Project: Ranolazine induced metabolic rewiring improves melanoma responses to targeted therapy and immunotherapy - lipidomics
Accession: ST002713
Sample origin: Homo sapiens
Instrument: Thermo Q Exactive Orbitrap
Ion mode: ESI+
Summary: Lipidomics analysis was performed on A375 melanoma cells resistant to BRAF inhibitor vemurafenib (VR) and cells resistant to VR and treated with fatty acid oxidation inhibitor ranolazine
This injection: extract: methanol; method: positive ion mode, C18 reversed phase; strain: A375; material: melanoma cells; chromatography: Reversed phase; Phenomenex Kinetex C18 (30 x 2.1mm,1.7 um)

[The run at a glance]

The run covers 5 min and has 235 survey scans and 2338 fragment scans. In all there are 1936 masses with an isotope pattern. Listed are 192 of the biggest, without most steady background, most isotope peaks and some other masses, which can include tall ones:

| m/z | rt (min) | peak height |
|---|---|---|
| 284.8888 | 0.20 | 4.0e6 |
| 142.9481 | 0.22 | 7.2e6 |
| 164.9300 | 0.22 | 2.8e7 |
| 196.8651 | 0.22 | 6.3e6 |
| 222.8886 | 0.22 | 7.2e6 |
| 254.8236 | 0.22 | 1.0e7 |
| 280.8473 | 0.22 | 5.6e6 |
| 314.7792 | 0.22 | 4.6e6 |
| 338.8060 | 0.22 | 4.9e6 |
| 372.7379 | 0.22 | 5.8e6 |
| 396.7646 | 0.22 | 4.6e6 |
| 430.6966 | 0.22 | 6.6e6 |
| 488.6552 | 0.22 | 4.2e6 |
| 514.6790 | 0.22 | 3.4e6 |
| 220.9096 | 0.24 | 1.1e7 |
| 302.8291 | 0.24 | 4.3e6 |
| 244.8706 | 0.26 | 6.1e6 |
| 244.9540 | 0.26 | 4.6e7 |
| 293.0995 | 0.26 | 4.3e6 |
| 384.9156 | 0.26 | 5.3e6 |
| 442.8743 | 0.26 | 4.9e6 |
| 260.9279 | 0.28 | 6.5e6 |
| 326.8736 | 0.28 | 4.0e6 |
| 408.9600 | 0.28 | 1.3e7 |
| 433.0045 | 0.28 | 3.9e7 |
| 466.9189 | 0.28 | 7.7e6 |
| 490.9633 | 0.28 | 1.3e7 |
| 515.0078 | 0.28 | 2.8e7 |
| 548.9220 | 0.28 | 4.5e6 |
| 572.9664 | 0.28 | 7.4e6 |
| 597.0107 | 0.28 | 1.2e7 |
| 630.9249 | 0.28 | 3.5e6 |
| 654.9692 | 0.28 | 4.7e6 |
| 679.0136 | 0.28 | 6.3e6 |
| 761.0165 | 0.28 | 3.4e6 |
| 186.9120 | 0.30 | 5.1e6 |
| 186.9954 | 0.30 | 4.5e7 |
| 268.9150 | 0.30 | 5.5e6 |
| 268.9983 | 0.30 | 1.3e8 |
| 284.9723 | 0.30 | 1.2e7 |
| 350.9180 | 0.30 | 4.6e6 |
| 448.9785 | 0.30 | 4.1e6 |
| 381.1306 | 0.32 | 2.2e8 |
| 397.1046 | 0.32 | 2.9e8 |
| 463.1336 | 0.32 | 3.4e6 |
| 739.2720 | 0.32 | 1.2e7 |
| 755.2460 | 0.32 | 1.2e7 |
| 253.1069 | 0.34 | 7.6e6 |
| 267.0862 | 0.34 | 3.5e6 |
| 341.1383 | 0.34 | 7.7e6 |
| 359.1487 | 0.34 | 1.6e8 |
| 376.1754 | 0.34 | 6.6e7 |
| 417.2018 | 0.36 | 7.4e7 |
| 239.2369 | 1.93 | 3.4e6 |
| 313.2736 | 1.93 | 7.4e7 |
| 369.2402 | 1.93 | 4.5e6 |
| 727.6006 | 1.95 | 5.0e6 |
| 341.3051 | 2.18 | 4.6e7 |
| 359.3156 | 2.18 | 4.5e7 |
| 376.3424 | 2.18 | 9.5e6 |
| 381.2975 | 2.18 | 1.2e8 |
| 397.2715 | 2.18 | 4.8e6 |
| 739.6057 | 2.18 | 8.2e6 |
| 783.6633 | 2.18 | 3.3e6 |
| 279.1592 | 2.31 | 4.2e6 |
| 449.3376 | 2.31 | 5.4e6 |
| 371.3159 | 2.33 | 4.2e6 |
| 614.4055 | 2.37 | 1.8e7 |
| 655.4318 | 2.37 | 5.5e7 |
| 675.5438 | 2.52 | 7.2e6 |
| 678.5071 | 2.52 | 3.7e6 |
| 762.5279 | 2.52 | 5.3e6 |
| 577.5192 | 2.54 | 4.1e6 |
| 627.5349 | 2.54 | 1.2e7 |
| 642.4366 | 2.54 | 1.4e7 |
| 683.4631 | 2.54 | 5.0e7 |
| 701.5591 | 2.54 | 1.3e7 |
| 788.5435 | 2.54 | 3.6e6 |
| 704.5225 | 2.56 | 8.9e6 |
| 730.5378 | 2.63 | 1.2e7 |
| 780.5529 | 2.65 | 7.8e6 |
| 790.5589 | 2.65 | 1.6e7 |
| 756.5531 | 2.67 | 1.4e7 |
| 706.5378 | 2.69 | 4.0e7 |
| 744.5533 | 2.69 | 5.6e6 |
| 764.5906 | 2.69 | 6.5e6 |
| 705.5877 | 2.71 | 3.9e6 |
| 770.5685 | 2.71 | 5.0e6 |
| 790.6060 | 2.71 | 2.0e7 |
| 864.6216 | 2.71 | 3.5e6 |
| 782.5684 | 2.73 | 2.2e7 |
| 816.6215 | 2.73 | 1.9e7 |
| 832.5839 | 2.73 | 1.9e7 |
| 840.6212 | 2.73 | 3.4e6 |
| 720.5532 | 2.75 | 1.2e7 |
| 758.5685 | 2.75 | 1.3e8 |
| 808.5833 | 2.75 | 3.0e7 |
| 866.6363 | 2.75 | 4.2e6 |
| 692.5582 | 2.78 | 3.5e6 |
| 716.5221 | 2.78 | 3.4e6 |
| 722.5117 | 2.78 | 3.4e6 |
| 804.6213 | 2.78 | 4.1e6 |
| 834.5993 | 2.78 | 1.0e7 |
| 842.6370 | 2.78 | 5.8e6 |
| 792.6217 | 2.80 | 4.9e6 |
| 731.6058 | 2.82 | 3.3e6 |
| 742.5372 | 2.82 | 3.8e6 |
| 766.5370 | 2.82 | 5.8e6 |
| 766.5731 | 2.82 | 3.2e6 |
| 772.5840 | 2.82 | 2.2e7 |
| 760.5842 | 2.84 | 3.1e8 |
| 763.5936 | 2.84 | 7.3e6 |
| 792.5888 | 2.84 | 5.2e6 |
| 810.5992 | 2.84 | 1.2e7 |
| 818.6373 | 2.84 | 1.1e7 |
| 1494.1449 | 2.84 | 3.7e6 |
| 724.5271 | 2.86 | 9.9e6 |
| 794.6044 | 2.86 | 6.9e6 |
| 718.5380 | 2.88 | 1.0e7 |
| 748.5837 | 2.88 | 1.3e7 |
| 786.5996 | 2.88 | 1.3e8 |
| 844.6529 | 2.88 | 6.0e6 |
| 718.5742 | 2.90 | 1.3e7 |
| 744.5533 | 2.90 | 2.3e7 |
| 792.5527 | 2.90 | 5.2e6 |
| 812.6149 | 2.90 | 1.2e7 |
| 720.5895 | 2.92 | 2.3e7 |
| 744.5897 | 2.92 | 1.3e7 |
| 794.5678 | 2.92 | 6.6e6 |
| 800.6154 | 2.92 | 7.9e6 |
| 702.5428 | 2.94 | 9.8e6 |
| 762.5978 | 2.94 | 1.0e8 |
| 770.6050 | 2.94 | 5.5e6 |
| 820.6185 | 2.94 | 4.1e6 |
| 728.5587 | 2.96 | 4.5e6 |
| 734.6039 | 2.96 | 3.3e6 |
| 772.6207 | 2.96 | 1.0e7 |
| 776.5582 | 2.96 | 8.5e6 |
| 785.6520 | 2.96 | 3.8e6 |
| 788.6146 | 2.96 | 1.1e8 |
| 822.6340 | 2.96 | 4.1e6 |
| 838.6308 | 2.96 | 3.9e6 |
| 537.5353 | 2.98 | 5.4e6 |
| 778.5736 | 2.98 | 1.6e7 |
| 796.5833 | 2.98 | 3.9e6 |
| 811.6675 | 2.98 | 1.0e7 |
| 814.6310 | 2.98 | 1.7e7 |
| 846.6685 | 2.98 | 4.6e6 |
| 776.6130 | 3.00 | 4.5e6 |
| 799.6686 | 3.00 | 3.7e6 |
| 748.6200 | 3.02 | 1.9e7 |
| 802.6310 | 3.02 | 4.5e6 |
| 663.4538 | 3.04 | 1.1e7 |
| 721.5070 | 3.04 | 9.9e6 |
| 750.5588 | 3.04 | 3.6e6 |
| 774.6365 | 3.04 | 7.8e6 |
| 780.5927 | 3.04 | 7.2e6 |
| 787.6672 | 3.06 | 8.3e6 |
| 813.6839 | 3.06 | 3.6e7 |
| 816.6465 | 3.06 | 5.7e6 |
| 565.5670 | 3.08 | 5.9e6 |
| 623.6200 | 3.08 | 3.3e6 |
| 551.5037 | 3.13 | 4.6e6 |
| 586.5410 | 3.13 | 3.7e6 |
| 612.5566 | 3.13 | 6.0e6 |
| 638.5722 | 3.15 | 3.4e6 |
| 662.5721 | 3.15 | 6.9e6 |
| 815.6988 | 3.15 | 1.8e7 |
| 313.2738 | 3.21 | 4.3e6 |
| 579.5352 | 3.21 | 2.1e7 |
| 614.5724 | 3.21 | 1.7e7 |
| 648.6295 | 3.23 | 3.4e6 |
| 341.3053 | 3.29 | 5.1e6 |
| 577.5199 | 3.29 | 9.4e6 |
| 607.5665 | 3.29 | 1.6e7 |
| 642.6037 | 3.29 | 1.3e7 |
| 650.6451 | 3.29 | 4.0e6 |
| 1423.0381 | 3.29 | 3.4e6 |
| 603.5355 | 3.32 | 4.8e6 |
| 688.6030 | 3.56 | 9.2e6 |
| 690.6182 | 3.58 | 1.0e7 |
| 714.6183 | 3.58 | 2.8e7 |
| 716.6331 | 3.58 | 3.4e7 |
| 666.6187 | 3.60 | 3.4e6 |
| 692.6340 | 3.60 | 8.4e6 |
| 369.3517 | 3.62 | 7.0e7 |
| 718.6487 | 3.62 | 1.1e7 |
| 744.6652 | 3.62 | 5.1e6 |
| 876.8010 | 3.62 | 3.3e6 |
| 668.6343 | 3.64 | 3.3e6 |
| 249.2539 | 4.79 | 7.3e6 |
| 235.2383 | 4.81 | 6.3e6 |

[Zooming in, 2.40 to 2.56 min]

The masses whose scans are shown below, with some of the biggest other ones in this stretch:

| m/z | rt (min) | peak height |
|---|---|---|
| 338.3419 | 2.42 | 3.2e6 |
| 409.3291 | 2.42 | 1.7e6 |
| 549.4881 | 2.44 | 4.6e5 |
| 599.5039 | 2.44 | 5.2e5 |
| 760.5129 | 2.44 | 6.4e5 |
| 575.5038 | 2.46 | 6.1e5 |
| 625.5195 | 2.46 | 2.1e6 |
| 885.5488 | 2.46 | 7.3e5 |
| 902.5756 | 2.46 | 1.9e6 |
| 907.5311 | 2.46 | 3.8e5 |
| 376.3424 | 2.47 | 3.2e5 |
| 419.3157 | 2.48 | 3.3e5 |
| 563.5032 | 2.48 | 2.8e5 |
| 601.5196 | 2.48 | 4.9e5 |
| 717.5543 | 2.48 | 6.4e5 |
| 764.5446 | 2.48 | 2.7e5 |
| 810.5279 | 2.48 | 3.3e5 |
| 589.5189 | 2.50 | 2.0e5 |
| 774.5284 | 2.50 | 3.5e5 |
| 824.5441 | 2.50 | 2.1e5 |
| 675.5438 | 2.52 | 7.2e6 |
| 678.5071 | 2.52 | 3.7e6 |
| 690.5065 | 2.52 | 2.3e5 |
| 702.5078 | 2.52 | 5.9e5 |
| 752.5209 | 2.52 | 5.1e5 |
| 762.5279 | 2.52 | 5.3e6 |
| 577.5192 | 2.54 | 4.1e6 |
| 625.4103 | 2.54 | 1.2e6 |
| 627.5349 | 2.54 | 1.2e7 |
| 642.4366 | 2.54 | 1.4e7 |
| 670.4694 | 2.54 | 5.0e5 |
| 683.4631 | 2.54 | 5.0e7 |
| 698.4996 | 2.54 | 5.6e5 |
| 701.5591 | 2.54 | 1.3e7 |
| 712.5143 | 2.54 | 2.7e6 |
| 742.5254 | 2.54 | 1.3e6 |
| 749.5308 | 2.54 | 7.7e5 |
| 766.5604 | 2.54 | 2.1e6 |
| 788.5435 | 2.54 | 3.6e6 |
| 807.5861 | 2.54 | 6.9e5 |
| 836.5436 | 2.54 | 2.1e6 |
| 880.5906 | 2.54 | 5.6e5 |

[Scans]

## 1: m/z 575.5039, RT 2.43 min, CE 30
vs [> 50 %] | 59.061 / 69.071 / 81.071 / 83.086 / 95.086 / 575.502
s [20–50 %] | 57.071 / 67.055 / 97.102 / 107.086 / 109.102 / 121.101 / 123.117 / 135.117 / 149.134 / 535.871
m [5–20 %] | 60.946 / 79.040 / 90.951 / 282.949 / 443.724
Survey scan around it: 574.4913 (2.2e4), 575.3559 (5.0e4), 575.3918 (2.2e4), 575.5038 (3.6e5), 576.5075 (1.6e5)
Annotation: Fragments with one fitting formula: 149.134 C11H17+, 135.117 C10H15+, 123.117 C9H15+, 121.101 C9H13+, 109.102 C8H13+, 107.086 C8H11+, 97.102 C7H13+, 95.086 C7H11+, 83.086 C6H11+, 81.071 C6H9+, 69.071 C5H9+, 67.055 C5H7+, 57.071 C4H9+.

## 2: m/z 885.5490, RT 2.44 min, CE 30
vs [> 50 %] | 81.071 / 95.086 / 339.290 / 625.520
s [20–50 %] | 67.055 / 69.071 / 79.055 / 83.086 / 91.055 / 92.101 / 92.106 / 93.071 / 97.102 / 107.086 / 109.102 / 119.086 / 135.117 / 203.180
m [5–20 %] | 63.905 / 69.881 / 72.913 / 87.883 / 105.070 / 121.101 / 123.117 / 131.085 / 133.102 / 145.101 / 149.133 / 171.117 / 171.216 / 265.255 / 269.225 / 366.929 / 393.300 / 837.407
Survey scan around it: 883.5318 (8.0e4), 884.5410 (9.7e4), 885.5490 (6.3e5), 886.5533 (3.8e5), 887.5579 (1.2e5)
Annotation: Likely formula C47H81O13P ([M+H]+, ion C47H82O13P+). Class: Glycerophospholipids.
Peak assignments:
  339.290 = C21H39O3+
  265.255 = C18H33O+
  203.180 = C15H23+
  171.117 = C13H15+
  149.133 = C11H17+
  145.101 = C11H13+
  135.117 = C10H15+
  133.102 = C10H13+
  131.085 = C10H11+
  123.117 = C9H15+
  121.101 = C9H13+
  119.086 = C9H11+
  109.102 = C8H13+
  107.086 = C8H11+
  105.070 = C8H9+
  97.102 = C7H13+
  95.086 = C7H11+
  93.071 = C7H9+
  91.055 = C7H7+
  83.086 = C6H11+
  81.071 = C6H9+
  79.055 = C6H7+
  69.071 = C5H9+
  67.055 = C5H7+

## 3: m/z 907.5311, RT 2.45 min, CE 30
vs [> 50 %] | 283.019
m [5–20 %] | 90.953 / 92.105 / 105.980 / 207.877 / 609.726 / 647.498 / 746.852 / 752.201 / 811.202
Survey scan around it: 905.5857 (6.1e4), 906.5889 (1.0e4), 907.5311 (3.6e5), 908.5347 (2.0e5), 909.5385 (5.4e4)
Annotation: Comes out with scan 2, and the two masses fit one molecule, C47H81O13P, as [M+H]+ there and [M+Na]+ here. So this ion is probably C47H81NaO13P+.

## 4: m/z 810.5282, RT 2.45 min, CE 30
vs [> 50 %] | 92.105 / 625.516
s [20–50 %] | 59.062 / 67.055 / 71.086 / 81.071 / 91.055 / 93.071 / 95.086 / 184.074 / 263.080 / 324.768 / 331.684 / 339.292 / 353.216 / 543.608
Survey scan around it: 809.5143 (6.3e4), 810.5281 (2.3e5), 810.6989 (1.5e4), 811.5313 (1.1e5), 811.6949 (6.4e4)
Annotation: Probably PS 38:5, C44H76NO10P, as [M+H]+.
Peak assignments:
  353.216 = C26H27N+•
  339.292 = C21H39O3+
  263.080 = C13H13NO5+•
  184.074 = C5H15NO4P+
  95.086 = C7H11+
  93.071 = C7H9+
  91.055 = C7H7+
  81.071 = C6H9+
  71.086 = C5H11+
  67.055 = C5H7+

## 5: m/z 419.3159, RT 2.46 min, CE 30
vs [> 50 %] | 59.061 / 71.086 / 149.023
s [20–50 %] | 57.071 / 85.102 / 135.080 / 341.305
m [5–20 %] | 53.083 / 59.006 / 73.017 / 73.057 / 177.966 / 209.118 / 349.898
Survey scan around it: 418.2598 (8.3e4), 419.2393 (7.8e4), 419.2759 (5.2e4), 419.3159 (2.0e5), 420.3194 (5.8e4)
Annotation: Likely formula C26H42O4 ([M+H]+, ion C26H43O4+). Class: Benzene and substituted derivatives.
Peak assignments:
  209.118 = C12H17O3+
  149.023 = C8H5O3+
  135.080 = C9H11O+
  85.102 = C6H13+
  71.086 = C5H11+
  57.071 = C4H9+

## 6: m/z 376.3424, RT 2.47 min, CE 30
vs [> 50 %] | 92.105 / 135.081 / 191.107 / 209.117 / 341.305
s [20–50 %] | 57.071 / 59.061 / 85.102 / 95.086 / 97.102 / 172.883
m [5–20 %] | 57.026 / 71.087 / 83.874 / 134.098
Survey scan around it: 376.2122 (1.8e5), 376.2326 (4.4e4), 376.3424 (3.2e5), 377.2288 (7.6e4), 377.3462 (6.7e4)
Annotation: Composition C21H46NO4+; not identified further.

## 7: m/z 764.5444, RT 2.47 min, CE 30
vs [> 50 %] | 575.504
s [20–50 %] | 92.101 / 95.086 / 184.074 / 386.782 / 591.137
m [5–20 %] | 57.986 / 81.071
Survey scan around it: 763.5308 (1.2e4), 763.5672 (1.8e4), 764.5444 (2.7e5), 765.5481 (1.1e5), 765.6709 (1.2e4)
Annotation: [M+NH4]+ of PG 34:2, C40H75O10P (rule-based lipid annotation).
Peak assignments:
  95.086 = C7H11+
  81.071 = C6H9+

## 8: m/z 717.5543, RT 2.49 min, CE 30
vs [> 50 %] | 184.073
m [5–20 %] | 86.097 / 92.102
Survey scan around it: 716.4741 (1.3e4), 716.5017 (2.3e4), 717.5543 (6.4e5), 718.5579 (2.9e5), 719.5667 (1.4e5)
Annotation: Best ion formula, uncertain: C39H78N2O7P+.
Peak assignments:
  184.073 = C5H15NO4P+
  86.097 = C5H12N+

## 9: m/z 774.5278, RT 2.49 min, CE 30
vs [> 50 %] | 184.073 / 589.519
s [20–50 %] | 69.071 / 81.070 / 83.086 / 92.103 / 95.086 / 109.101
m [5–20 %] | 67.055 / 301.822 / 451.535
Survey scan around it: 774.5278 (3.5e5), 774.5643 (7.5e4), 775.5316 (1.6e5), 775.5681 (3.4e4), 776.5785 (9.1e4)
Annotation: Level 3: PS 35:2 | C41H76NO10P | [M+H]+.
Peak assignments:
  109.101 = C8H13+
  95.086 = C7H11+
  83.086 = C6H11+
  81.070 = C6H9+
  69.071 = C5H9+
  67.055 = C5H7+

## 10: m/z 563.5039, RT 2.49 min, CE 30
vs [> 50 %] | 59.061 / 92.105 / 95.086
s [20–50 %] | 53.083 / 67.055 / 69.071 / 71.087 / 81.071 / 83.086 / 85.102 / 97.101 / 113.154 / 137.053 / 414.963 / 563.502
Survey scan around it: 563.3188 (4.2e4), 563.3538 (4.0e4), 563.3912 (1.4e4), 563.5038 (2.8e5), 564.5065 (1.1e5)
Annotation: Fragments with one fitting formula: 97.101 C7H13+, 95.086 C7H11+, 85.102 C6H13+, 83.086 C6H11+, 81.071 C6H9+, 69.071 C5H9+, 67.055 C5H7+, 59.061 C2H7N2+.

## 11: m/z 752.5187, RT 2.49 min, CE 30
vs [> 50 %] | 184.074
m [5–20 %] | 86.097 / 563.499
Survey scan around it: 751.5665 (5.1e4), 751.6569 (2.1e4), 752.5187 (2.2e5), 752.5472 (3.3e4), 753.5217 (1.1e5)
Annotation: [M+H]+ of PC 34:5, C42H74NO8P.
Peak assignments:
  184.074 = C5H15NO4P+
  86.097 = C5H12N+

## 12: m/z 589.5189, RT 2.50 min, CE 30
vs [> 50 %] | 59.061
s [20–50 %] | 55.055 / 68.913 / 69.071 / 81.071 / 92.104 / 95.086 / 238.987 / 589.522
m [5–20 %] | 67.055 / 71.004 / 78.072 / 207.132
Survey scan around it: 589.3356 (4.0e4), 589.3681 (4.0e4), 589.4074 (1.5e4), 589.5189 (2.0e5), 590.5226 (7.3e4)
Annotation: Fragments with one fitting formula: 95.086 C7H11+, 81.071 C6H9+, 69.071 C5H9+, 67.055 C5H7+, 59.061 C2H7N2+, 55.055 C4H7+.

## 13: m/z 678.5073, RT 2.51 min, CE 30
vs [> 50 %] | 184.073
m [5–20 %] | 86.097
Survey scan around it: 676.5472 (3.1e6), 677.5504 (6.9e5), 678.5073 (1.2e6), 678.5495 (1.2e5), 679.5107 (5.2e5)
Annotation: PC 28:0, C36H72NO8P, [M+H]+; phosphatidylcholine by its class-specific fragments. Sum composition; the individual chains are not resolved.
Peak assignments:
  184.073 = C5H15NO4P+
  86.097 = C5H12N+

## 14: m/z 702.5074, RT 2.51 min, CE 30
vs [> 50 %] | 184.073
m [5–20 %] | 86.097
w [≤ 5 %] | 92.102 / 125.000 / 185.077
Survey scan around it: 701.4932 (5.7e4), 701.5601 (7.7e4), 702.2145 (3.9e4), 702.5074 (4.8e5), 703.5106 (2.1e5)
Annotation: Level 3: PC 30:2 | C38H72NO8P | [M+H]+.
Peak assignments:
  184.073 = C5H15NO4P+
  125.000 = C2H6O4P+
  86.097 = C5H12N+

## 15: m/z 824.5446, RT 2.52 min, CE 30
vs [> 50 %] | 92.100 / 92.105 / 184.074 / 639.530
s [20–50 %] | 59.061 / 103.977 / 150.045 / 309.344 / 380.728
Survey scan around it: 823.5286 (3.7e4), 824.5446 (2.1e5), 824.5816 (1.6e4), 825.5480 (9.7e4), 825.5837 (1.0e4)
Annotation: Best ion formula, uncertain: C45H79NO10P+. Much of the strong signal is not assigned to this ion.

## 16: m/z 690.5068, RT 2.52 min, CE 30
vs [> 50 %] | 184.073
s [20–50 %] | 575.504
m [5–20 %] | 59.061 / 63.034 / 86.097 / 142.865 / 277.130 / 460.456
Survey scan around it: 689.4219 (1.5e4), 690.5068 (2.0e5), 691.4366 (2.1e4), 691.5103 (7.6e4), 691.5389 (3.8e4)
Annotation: Lipid: PC 29:1 (C37H72NO8P, [M+H]+).
Peak assignments:
  184.073 = C5H15NO4P+
  86.097 = C5H12N+

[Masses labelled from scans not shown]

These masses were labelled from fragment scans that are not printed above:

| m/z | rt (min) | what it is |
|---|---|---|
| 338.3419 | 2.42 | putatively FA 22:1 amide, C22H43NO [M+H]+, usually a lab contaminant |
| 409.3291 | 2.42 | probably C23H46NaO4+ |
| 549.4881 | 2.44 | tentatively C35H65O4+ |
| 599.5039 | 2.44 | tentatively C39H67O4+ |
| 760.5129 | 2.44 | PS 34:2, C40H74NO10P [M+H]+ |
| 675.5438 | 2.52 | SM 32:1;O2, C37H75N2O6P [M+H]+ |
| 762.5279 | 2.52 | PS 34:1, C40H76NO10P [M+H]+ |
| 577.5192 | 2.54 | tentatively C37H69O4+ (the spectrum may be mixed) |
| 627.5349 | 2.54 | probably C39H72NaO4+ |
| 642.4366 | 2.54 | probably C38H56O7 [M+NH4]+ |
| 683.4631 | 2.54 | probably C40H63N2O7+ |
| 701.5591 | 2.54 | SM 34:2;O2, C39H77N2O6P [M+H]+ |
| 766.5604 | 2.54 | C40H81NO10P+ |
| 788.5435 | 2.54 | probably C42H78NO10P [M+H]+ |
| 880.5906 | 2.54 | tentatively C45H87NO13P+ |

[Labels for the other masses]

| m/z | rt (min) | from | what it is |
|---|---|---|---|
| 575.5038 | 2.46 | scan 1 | unknown |
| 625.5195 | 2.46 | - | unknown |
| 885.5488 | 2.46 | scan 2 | probably C47H81O13P [M+H]+ |
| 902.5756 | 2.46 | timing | probably [M+NH4]+ of the molecule that gives 885.5488 (C47H81O13P) |
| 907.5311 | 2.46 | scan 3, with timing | probably [M+Na]+ of the molecule that gives 885.5488 (C47H81O13P) |
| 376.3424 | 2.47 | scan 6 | probably C21H46NO4+ |
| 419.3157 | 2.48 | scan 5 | probably C26H42O4 [M+H]+ |
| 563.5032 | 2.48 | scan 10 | unknown |
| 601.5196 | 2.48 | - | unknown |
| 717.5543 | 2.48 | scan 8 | tentatively C39H78N2O7P+ |
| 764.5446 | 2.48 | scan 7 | PG 34:2 or its isomer BMP, C40H75O10P [M+NH4]+ |
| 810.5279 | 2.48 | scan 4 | likely PS 38:5, C44H76NO10P [M+H]+ |
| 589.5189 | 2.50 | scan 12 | unknown |
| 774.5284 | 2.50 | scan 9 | PS 35:2, C41H76NO10P [M+H]+ |
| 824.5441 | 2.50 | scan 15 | tentatively C45H79NO10P+ (the spectrum may be mixed) |
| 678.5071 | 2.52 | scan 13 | PC 28:0, C36H72NO8P [M+H]+ |
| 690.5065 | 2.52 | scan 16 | PC 29:1, C37H72NO8P [M+H]+ |
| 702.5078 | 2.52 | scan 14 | PC 30:2, C38H72NO8P [M+H]+ |
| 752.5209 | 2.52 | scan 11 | PC 34:5, C42H74NO8P [M+H]+ |
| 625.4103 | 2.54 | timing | probably [M+H]+ of the molecule that gives 642.4366 (C38H56O7) |
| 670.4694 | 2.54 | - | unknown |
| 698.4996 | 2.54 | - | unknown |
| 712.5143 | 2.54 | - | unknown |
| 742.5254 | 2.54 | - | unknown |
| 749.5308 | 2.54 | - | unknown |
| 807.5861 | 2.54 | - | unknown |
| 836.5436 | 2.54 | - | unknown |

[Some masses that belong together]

- At 2.46 min, 3 masses probably come from one molecule, C47H81O13P: 885.5488 [M+H]+, 907.5311 [M+Na]+ and 902.5756 [M+NH4]+.
- At 2.54 min, 2 masses probably come from one molecule, C38H56O7: 642.4366 [M+NH4]+ and 625.4103 [M+H]+.